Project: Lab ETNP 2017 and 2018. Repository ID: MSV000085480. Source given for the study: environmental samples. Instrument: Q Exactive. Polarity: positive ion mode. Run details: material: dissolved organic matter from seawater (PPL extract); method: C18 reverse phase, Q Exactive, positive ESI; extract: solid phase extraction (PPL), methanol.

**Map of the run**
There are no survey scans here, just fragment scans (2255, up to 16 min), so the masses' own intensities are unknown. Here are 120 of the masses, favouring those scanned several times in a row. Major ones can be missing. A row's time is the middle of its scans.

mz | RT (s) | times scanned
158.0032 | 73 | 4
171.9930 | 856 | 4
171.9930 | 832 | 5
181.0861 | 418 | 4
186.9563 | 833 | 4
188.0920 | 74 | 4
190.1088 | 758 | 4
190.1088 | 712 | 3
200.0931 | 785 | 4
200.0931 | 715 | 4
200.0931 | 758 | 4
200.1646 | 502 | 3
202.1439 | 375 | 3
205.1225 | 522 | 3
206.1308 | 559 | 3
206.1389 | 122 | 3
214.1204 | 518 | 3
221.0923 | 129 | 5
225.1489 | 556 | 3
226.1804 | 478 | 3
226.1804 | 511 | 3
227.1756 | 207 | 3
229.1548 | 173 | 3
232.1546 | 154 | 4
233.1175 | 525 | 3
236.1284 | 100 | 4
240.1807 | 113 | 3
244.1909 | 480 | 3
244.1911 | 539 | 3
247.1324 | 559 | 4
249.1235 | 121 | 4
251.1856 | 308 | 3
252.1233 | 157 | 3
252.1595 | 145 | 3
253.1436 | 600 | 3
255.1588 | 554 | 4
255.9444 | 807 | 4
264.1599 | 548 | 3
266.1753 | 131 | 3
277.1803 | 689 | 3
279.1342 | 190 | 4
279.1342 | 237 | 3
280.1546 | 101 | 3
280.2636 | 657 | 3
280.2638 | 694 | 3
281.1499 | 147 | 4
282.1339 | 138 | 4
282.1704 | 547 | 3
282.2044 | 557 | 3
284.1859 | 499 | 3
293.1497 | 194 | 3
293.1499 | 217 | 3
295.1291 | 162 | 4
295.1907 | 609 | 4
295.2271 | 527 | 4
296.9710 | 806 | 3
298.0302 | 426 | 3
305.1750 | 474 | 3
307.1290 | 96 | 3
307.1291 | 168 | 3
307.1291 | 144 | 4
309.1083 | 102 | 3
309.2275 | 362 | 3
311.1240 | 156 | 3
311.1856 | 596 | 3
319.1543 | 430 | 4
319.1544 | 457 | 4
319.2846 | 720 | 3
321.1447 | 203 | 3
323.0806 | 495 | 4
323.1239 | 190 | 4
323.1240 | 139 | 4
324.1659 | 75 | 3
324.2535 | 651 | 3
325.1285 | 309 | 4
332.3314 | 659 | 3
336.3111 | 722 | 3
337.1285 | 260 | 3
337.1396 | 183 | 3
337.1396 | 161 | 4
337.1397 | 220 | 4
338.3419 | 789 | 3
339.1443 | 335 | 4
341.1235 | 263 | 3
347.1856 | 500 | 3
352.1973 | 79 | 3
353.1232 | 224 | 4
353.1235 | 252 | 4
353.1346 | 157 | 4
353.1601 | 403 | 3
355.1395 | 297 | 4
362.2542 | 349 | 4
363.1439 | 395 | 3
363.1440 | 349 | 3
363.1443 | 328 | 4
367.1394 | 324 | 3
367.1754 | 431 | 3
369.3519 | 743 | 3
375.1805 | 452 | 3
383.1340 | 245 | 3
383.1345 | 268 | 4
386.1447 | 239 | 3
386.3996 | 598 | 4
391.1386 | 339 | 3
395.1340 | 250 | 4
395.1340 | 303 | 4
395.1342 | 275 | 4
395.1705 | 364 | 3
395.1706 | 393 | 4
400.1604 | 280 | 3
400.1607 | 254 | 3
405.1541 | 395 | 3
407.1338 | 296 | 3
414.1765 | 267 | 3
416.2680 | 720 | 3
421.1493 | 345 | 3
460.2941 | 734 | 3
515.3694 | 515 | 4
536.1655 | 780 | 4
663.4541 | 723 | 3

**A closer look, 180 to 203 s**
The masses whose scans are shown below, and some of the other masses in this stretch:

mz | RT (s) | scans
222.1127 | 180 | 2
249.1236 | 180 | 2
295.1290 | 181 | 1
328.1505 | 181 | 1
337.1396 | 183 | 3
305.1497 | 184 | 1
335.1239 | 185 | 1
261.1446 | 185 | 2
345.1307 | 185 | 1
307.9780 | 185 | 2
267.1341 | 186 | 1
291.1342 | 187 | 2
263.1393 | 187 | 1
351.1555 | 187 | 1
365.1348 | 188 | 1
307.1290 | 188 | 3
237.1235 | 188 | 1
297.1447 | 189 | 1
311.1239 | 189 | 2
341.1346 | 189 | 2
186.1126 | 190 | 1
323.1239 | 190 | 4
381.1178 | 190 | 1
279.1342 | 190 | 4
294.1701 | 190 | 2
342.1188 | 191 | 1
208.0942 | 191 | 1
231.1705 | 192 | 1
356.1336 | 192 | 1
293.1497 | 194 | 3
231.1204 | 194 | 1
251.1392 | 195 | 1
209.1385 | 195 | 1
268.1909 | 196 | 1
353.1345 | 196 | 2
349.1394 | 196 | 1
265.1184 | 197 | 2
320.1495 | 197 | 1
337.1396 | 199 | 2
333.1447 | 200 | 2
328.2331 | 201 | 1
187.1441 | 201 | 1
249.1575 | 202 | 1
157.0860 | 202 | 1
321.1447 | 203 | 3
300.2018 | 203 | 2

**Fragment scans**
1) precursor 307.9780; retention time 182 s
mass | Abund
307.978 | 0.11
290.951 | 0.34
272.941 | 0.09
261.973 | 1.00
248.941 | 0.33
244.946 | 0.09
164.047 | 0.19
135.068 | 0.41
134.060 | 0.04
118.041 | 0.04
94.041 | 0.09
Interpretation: Likely metal adduct ion. (p = 0.51)

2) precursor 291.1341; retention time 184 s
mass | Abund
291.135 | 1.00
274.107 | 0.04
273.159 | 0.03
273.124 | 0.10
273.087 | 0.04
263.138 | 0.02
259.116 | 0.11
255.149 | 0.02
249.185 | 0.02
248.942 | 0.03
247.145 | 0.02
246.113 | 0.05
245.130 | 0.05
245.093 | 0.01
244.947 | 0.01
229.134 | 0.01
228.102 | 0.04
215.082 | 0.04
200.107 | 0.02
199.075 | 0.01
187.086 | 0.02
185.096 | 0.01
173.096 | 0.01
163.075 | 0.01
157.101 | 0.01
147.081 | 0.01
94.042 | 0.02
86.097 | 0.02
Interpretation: Ion C15H19N2O4+, likely [M+H]+ of C15H18N2O4; structure open. A better scan would help confirm this. (p = 0.75).
Peak formulas, by exact mass:
  291.135 = C15H19N2O4+ precursor
  273.124 = C15H17N2O3+ (loss of H2O)
  263.138 = C14H19N2O3+ (loss of CO)
  247.145 = C14H19N2O2+ (loss of CO2)
  246.113 = C14H16NO3+ (loss of CH3NO)
  245.130 = C14H17N2O2+ (loss of CH2O2)
  245.093 = C13H13N2O3+ (loss of C2H6O)
  229.134 = C14H17N2O+ (loss of CH2O3)
  228.102 = C14H14NO2+ (loss of CH5NO2)
  215.082 = C12H11N2O2+ (loss of C3H8O2)
  200.107 = C13H14NO+ (loss of C2H5NO3)
  187.086 = C11H11N2O+
  185.096 = C13H13O+
  173.096 = C12H13O+
  163.075 = C10H11O2+
  157.101 = C12H13+
  147.081 = C10H11O+
  94.042 = C6H6O+•
  86.097 = C5H12N+

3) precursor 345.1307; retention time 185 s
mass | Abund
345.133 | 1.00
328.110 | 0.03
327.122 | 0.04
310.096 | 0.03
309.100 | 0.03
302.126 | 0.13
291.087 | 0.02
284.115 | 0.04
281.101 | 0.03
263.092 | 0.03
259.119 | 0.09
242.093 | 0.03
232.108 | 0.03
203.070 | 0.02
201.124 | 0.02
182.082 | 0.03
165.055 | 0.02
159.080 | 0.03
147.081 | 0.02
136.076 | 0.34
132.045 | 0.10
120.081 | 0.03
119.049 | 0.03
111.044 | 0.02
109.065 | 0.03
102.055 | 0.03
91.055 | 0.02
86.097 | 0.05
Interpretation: Reads as calcium adduct ion (CaC11H26N2O6Na+). (p = 0.54)

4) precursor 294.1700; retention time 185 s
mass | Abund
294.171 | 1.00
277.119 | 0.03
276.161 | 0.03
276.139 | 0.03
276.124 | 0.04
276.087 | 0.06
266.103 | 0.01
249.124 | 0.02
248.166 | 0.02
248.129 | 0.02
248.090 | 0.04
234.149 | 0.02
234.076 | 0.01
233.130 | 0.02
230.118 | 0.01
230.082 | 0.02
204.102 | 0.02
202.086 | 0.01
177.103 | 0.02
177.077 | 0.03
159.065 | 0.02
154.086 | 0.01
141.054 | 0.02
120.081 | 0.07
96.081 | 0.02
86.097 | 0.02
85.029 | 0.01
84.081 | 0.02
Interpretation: Best ion formula, uncertain: C16H24NO4+.

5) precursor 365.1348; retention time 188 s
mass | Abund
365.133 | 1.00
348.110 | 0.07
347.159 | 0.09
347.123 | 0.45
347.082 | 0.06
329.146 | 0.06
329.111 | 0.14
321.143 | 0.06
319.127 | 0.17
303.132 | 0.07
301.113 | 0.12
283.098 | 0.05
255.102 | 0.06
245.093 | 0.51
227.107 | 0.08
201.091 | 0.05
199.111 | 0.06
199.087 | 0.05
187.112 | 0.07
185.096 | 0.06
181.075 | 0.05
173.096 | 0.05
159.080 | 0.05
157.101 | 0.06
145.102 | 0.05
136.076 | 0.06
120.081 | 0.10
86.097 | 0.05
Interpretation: Best ion formula, uncertain: C17H21N2O7+. A better scan would help confirm this.

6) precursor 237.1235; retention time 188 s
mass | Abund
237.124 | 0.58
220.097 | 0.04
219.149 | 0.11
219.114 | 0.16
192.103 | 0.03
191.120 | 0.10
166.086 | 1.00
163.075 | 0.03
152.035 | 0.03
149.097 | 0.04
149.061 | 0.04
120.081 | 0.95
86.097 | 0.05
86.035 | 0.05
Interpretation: [M+H]+ of C12H16N2O3; a weak lead is Ala-phe, CC(N)C(=O)NC(Cc1ccccc1)C(=O)O or something close to it. (p = 0.53).
Peak formulas, by exact mass:
  237.124 = C12H17N2O3+ precursor
  220.097 = C12H14NO3+ (loss of NH3)
  219.114 = C12H15N2O2+ (loss of H2O)
  166.086 = C9H12NO2+ (loss of C3H5NO)
  149.061 = C9H9O2+ (loss of C3H8N2O)
  120.081 = C8H10N+
  86.097 = C5H12N+

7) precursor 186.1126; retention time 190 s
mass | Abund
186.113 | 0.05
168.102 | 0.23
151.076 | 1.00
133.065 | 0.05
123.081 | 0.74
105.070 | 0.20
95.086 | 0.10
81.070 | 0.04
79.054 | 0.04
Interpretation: The ion is C9H16NO3+. A better scan would help confirm this. (p = 0.98).
Peak formulas, by exact mass:
  186.113 = C9H16NO3+ precursor
  168.102 = C9H14NO2+ (loss of H2O)
  151.076 = C9H11O2+ (loss of H2O + NH3)
  133.065 = C9H9O+ (loss of 2 H2O + NH3)
  123.081 = C8H11O+ (loss of CH5NO2)
  105.070 = C8H9+
  95.086 = C7H11+ (loss of C2H5NO3)
  81.070 = C6H9+

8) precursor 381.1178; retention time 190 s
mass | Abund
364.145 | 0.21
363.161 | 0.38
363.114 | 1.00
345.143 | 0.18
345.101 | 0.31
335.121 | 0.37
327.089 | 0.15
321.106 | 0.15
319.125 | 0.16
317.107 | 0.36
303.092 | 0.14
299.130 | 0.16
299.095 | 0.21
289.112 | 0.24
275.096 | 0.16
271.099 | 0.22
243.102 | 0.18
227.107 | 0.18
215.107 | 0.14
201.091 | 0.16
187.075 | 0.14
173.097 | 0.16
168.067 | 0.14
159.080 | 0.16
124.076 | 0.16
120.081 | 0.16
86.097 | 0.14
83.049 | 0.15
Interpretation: Low-mass fragments fit 159.080 C11H11O+, 124.076 C7H10NO+, 120.081 C8H10N+, 86.097 C5H12N+, 83.049 C5H7O+. Possible markers: 120.081 (phenylalanine immonium).

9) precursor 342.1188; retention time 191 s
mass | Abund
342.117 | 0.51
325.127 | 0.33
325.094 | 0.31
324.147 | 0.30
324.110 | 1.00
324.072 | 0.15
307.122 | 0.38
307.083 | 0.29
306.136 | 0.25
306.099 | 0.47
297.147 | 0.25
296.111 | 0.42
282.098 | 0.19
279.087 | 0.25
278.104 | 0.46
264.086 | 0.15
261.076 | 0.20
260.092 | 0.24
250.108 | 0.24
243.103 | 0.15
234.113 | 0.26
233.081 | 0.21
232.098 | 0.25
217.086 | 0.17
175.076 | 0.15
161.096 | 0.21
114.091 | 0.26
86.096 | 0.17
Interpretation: Ion C15H20NO8+, likely [M+H]+ of C15H19NO8; structure open.

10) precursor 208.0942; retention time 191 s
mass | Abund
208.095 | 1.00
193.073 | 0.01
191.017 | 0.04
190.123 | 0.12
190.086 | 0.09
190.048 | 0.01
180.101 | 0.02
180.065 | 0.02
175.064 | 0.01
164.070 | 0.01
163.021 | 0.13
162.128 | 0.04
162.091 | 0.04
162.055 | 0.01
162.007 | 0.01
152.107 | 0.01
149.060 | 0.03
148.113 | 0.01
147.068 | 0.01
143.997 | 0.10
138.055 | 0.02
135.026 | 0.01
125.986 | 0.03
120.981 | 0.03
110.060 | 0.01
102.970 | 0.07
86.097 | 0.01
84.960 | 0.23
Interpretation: Low-mass fragments fit 138.055 C7H8NO2+, 86.097 C5H12N+.

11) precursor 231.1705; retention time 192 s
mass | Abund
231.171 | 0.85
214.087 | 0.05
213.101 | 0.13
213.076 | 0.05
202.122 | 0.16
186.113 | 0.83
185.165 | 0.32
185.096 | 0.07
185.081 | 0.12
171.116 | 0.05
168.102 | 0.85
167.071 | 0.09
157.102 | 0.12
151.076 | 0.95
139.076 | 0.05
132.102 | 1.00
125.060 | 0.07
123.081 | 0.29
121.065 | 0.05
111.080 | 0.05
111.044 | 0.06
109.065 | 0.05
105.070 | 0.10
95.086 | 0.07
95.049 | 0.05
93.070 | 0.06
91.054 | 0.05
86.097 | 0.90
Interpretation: Ion C11H23N2O3+, likely [M+H]+ of C11H22N2O3; structure open. (p = 0.92). Likely class: Carboxylic acids and derivatives. A better scan would help confirm this.
Peak formulas, by exact mass:
  231.171 = C11H23N2O3+ precursor
  186.113 = C9H16NO3+ (loss of C2H7N)
  185.165 = C10H21N2O+ (loss of CH2O2)
  168.102 = C9H14NO2+
  139.076 = C8H11O2+
  132.102 = C6H14NO2+ (loss of C5H9NO)
  125.060 = C7H9O2+
  123.081 = C8H11O+
  121.065 = C8H9O+
  111.080 = C7H11O+
  111.044 = C6H7O2+
  109.065 = C7H9O+
  105.070 = C8H9+
  95.086 = C7H11+
  95.049 = C6H7O+
  93.070 = C7H9+
  91.054 = C7H7+
  86.097 = C5H12N+

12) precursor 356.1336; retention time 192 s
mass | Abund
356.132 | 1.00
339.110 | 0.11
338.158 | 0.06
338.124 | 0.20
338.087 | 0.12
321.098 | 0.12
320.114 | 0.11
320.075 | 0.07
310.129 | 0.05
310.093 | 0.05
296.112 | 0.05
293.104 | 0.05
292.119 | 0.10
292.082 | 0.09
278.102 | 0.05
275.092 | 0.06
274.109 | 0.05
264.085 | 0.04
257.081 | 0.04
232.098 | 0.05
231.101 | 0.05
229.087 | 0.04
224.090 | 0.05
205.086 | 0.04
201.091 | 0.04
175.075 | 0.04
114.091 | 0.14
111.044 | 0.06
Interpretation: Neutral losses: H2O to 338.124, CH2O2 to 310.129, C2H4O2 to 296.112, C5H8O4 to 224.090. Low-mass fragments fit 114.091 C6H12NO+, 111.044 C6H7O2+.

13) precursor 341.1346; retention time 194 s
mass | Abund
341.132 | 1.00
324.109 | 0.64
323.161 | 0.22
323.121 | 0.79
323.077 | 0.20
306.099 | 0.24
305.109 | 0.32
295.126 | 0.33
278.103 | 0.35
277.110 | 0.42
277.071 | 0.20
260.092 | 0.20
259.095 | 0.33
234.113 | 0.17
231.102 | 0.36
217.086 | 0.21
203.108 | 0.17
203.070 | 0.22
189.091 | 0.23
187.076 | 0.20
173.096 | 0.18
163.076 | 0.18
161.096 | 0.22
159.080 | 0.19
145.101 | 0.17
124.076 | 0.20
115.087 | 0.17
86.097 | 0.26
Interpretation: Neutral losses: NH3 to 324.109, H2O + NH3 to 306.099. Low-mass fragments fit 145.101 C11H13+, 124.076 C7H10NO+, 115.087 C5H11N2O+, 86.097 C5H12N+. Possible markers: 86.097 (leucine or isoleucine immonium).

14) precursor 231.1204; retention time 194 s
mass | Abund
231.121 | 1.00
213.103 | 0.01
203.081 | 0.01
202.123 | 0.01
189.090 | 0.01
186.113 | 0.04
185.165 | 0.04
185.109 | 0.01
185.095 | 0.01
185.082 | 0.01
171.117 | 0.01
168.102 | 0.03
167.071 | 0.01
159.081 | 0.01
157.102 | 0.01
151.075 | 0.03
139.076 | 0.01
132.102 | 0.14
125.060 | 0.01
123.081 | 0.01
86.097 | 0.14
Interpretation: Low-mass fragments fit 157.102 C12H13+, 86.097 C5H12N+. Possible markers: 86.097 (leucine or isoleucine immonium).

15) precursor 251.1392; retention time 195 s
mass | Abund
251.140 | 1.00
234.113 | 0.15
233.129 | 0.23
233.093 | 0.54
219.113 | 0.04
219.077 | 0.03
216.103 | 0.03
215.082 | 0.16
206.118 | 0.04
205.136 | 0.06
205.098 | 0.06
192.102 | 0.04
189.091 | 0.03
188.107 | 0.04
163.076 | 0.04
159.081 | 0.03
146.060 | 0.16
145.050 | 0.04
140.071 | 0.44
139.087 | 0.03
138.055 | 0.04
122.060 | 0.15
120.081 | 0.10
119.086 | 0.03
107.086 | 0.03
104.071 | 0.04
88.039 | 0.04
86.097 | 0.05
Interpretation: Ion C13H19N2O3+, likely [M+H]+ of C13H18N2O3; structure open. (p = 0.86).
Chance of each structure for C13H18N2O3 [M+H]+:
  0.13 Cladosin C (major tautomer), CC(C)=C1NC(=O)C(C(=N)C=CCC(C)O)=C1O
  0.87 something else
Peak formulas, by exact mass:
  251.140 = C13H19N2O3+ precursor
  234.113 = C13H16NO3+ (loss of NH3)
  233.129 = C13H17N2O2+ (loss of H2O)
  219.113 = C12H15N2O2+ (loss of CH4O)
  216.103 = C13H14NO2+ (loss of H2O + NH3)
  206.118 = C12H16NO2+ (loss of CH3NO)
  205.098 = C11H13N2O2+ (loss of C2H6O)
  192.102 = C11H14NO2+ (loss of C2H5NO)
  189.091 = C12H13O2+ (loss of CH6N2O)
  188.107 = C12H14NO+ (loss of CH5NO2)
  163.076 = C10H11O2+ (loss of C3H8N2O)
  159.081 = C11H11O+ (loss of C2H8N2O2)
  146.060 = C9H8NO+
  140.071 = C7H10NO2+
  139.087 = C7H11N2O+
  138.055 = C7H8NO2+
  122.060 = C7H8NO+
  120.081 = C8H10N+
  119.086 = C9H11+
  107.086 = C8H11+
  104.071 = C4H10NO2+
  88.039 = C3H6NO2+
  86.097 = C5H12N+

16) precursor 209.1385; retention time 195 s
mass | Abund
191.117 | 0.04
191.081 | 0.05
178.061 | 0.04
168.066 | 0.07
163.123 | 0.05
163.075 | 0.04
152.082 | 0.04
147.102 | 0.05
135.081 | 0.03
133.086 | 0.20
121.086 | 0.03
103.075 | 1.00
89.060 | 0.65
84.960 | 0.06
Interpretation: Ion C9H21O5+, likely [M+H]+ of C9H20O5; structure open. (p = 0.99).
Chance of each structure for C9H20O5 [M+H]+:
  0.44 COCCOCCOCCOCCO
  0.56 something else
Peak formulas, by exact mass:
  147.102 = C7H15O3+ (loss of C2H6O2)
  133.086 = C6H13O3+ (loss of C3H8O2)
  103.075 = C5H11O2+
  89.060 = C4H9O2+

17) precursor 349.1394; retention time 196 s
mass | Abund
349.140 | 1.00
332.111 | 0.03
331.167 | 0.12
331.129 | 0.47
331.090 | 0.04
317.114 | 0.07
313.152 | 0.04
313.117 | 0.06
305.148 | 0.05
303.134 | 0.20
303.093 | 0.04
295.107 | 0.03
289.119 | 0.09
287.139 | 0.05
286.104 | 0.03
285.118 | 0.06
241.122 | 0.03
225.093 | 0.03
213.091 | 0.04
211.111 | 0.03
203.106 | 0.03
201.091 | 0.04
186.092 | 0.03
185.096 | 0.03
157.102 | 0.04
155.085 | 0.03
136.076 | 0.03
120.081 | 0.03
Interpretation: Ion C17H21N2O6+, likely [M+H]+ of C17H20N2O6; structure open. (p = 0.83).
Peak formulas, by exact mass:
  349.140 = C17H21N2O6+ precursor
  331.129 = C17H19N2O5+ (loss of H2O)
  317.114 = C16H17N2O5+ (loss of CH4O)
  303.134 = C16H19N2O4+ (loss of CH2O2)
  295.107 = C17H15N2O3+ (loss of 3 H2O)
  289.119 = C15H17N2O4+ (loss of C2H4O2)
  287.139 = C16H19N2O3+ (loss of CH2O3)
  241.122 = C16H17O2+
  213.091 = C14H13O2+
  211.111 = C15H15O+
  203.106 = C13H15O2+
  201.091 = C13H13O2+
  186.092 = C12H12NO+
  185.096 = C13H13O+
  157.102 = C12H13+
  155.085 = C12H11+
  136.076 = C8H10NO+
  120.081 = C8H10N+

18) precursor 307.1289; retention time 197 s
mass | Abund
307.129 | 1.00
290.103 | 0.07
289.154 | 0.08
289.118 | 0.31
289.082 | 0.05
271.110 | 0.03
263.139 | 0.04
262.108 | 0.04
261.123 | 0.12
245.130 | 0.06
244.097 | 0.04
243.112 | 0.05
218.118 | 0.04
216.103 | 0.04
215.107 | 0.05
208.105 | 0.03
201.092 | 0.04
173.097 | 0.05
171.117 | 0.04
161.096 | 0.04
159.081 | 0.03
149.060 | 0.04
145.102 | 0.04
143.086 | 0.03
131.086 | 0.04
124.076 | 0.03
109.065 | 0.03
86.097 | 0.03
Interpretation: Best ion formula, uncertain: C15H19N2O5+. (p = 0.85).
Peak formulas, by exact mass:
  307.129 = C15H19N2O5+ precursor
  290.103 = C15H16NO5+ (loss of NH3)
  289.118 = C15H17N2O4+ (loss of H2O)
  263.139 = C14H19N2O3+ (loss of CO2)
  262.108 = C14H16NO4+ (loss of CH3NO)
  261.123 = C14H17N2O3+ (loss of CH2O2)
  244.097 = C14H14NO3+ (loss of CH5NO2)
  218.118 = C13H16NO2+ (loss of C2H3NO3)
  216.103 = C13H14NO2+ (loss of C2H5NO3)
  215.107 = C14H15O2+ (loss of CH4N2O3)
  201.092 = C13H13O2+
  173.097 = C12H13O+
  171.117 = C13H15+
  161.096 = C11H13O+
  159.081 = C11H11O+
  149.060 = C9H9O2+
  145.102 = C11H13+
  143.086 = C11H11+
  131.086 = C10H11+
  124.076 = C7H10NO+
  109.065 = C7H9O+
  86.097 = C5H12N+

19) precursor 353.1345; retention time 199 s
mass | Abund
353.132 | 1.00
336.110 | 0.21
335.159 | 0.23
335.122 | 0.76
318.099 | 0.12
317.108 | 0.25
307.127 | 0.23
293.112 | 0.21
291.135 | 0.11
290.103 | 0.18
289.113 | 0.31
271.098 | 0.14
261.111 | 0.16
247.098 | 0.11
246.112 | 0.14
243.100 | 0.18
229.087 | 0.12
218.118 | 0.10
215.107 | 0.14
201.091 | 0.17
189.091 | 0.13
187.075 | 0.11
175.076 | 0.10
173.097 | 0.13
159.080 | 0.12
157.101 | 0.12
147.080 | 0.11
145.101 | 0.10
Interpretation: Low-mass fragments fit 159.080 C11H11O+, 157.101 C12H13+, 145.101 C11H13+.

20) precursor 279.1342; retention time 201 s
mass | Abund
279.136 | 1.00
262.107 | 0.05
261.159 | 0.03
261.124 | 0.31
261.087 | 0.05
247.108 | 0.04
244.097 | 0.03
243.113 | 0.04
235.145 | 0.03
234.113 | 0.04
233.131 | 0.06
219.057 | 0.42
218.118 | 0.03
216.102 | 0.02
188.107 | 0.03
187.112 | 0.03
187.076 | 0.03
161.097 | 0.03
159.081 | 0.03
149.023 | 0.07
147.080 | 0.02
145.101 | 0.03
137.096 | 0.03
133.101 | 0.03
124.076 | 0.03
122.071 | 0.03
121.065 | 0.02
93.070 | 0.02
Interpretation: The ion is C14H19N2O4+. A better scan would help confirm this.

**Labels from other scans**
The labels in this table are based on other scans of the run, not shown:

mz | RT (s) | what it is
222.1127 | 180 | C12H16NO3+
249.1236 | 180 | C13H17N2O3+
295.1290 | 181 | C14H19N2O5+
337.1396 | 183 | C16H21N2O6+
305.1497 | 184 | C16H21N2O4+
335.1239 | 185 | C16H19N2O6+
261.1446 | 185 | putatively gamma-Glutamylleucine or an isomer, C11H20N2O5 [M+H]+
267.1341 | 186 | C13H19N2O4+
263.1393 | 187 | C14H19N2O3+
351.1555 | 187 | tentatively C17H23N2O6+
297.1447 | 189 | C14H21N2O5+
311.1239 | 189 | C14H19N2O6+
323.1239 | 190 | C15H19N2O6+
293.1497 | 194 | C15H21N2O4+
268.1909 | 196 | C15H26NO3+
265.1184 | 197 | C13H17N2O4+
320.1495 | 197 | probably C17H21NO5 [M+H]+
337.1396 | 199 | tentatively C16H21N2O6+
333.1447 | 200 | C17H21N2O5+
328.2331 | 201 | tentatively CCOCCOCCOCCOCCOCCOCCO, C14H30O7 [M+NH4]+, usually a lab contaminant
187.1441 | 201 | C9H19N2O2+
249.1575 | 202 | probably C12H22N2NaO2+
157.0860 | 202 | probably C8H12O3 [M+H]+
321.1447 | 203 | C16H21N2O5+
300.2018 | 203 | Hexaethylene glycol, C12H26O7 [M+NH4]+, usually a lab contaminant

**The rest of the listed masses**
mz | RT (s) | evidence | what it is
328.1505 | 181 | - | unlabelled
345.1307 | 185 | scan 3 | probably a calcium adduct ion
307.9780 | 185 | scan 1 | probably a metal adduct ion
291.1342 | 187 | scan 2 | probably C15H18N2O4 [M+H]+
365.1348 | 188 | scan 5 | tentatively C17H21N2O7+
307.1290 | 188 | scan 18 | tentatively C15H19N2O5+
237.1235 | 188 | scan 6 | tentatively Ala-phe or an isomer, C12H16N2O3 [M+H]+
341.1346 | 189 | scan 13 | unlabelled
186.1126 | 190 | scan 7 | probably C9H16NO3+
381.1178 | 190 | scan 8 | unlabelled
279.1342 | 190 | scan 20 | probably C14H19N2O4+
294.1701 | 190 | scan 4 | tentatively C16H24NO4+
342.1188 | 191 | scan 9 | probably C15H19NO8 [M+H]+
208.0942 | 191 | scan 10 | unlabelled
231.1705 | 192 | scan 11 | probably C11H22N2O3 [M+H]+
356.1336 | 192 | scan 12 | unlabelled
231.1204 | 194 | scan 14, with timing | probably [M+Na]+ of the molecule that gives 209.1385 (C9H20O5)
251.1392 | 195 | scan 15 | probably C13H18N2O3 [M+H]+
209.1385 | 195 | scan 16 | probably C9H20O5 [M+H]+
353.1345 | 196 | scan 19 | unlabelled
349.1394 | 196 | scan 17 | probably C17H20N2O6 [M+H]+

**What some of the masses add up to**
- At 195 s, 2 masses probably come from one molecule, C9H20O5: 209.1385 [M+H]+ and 231.1204 [M+Na]+.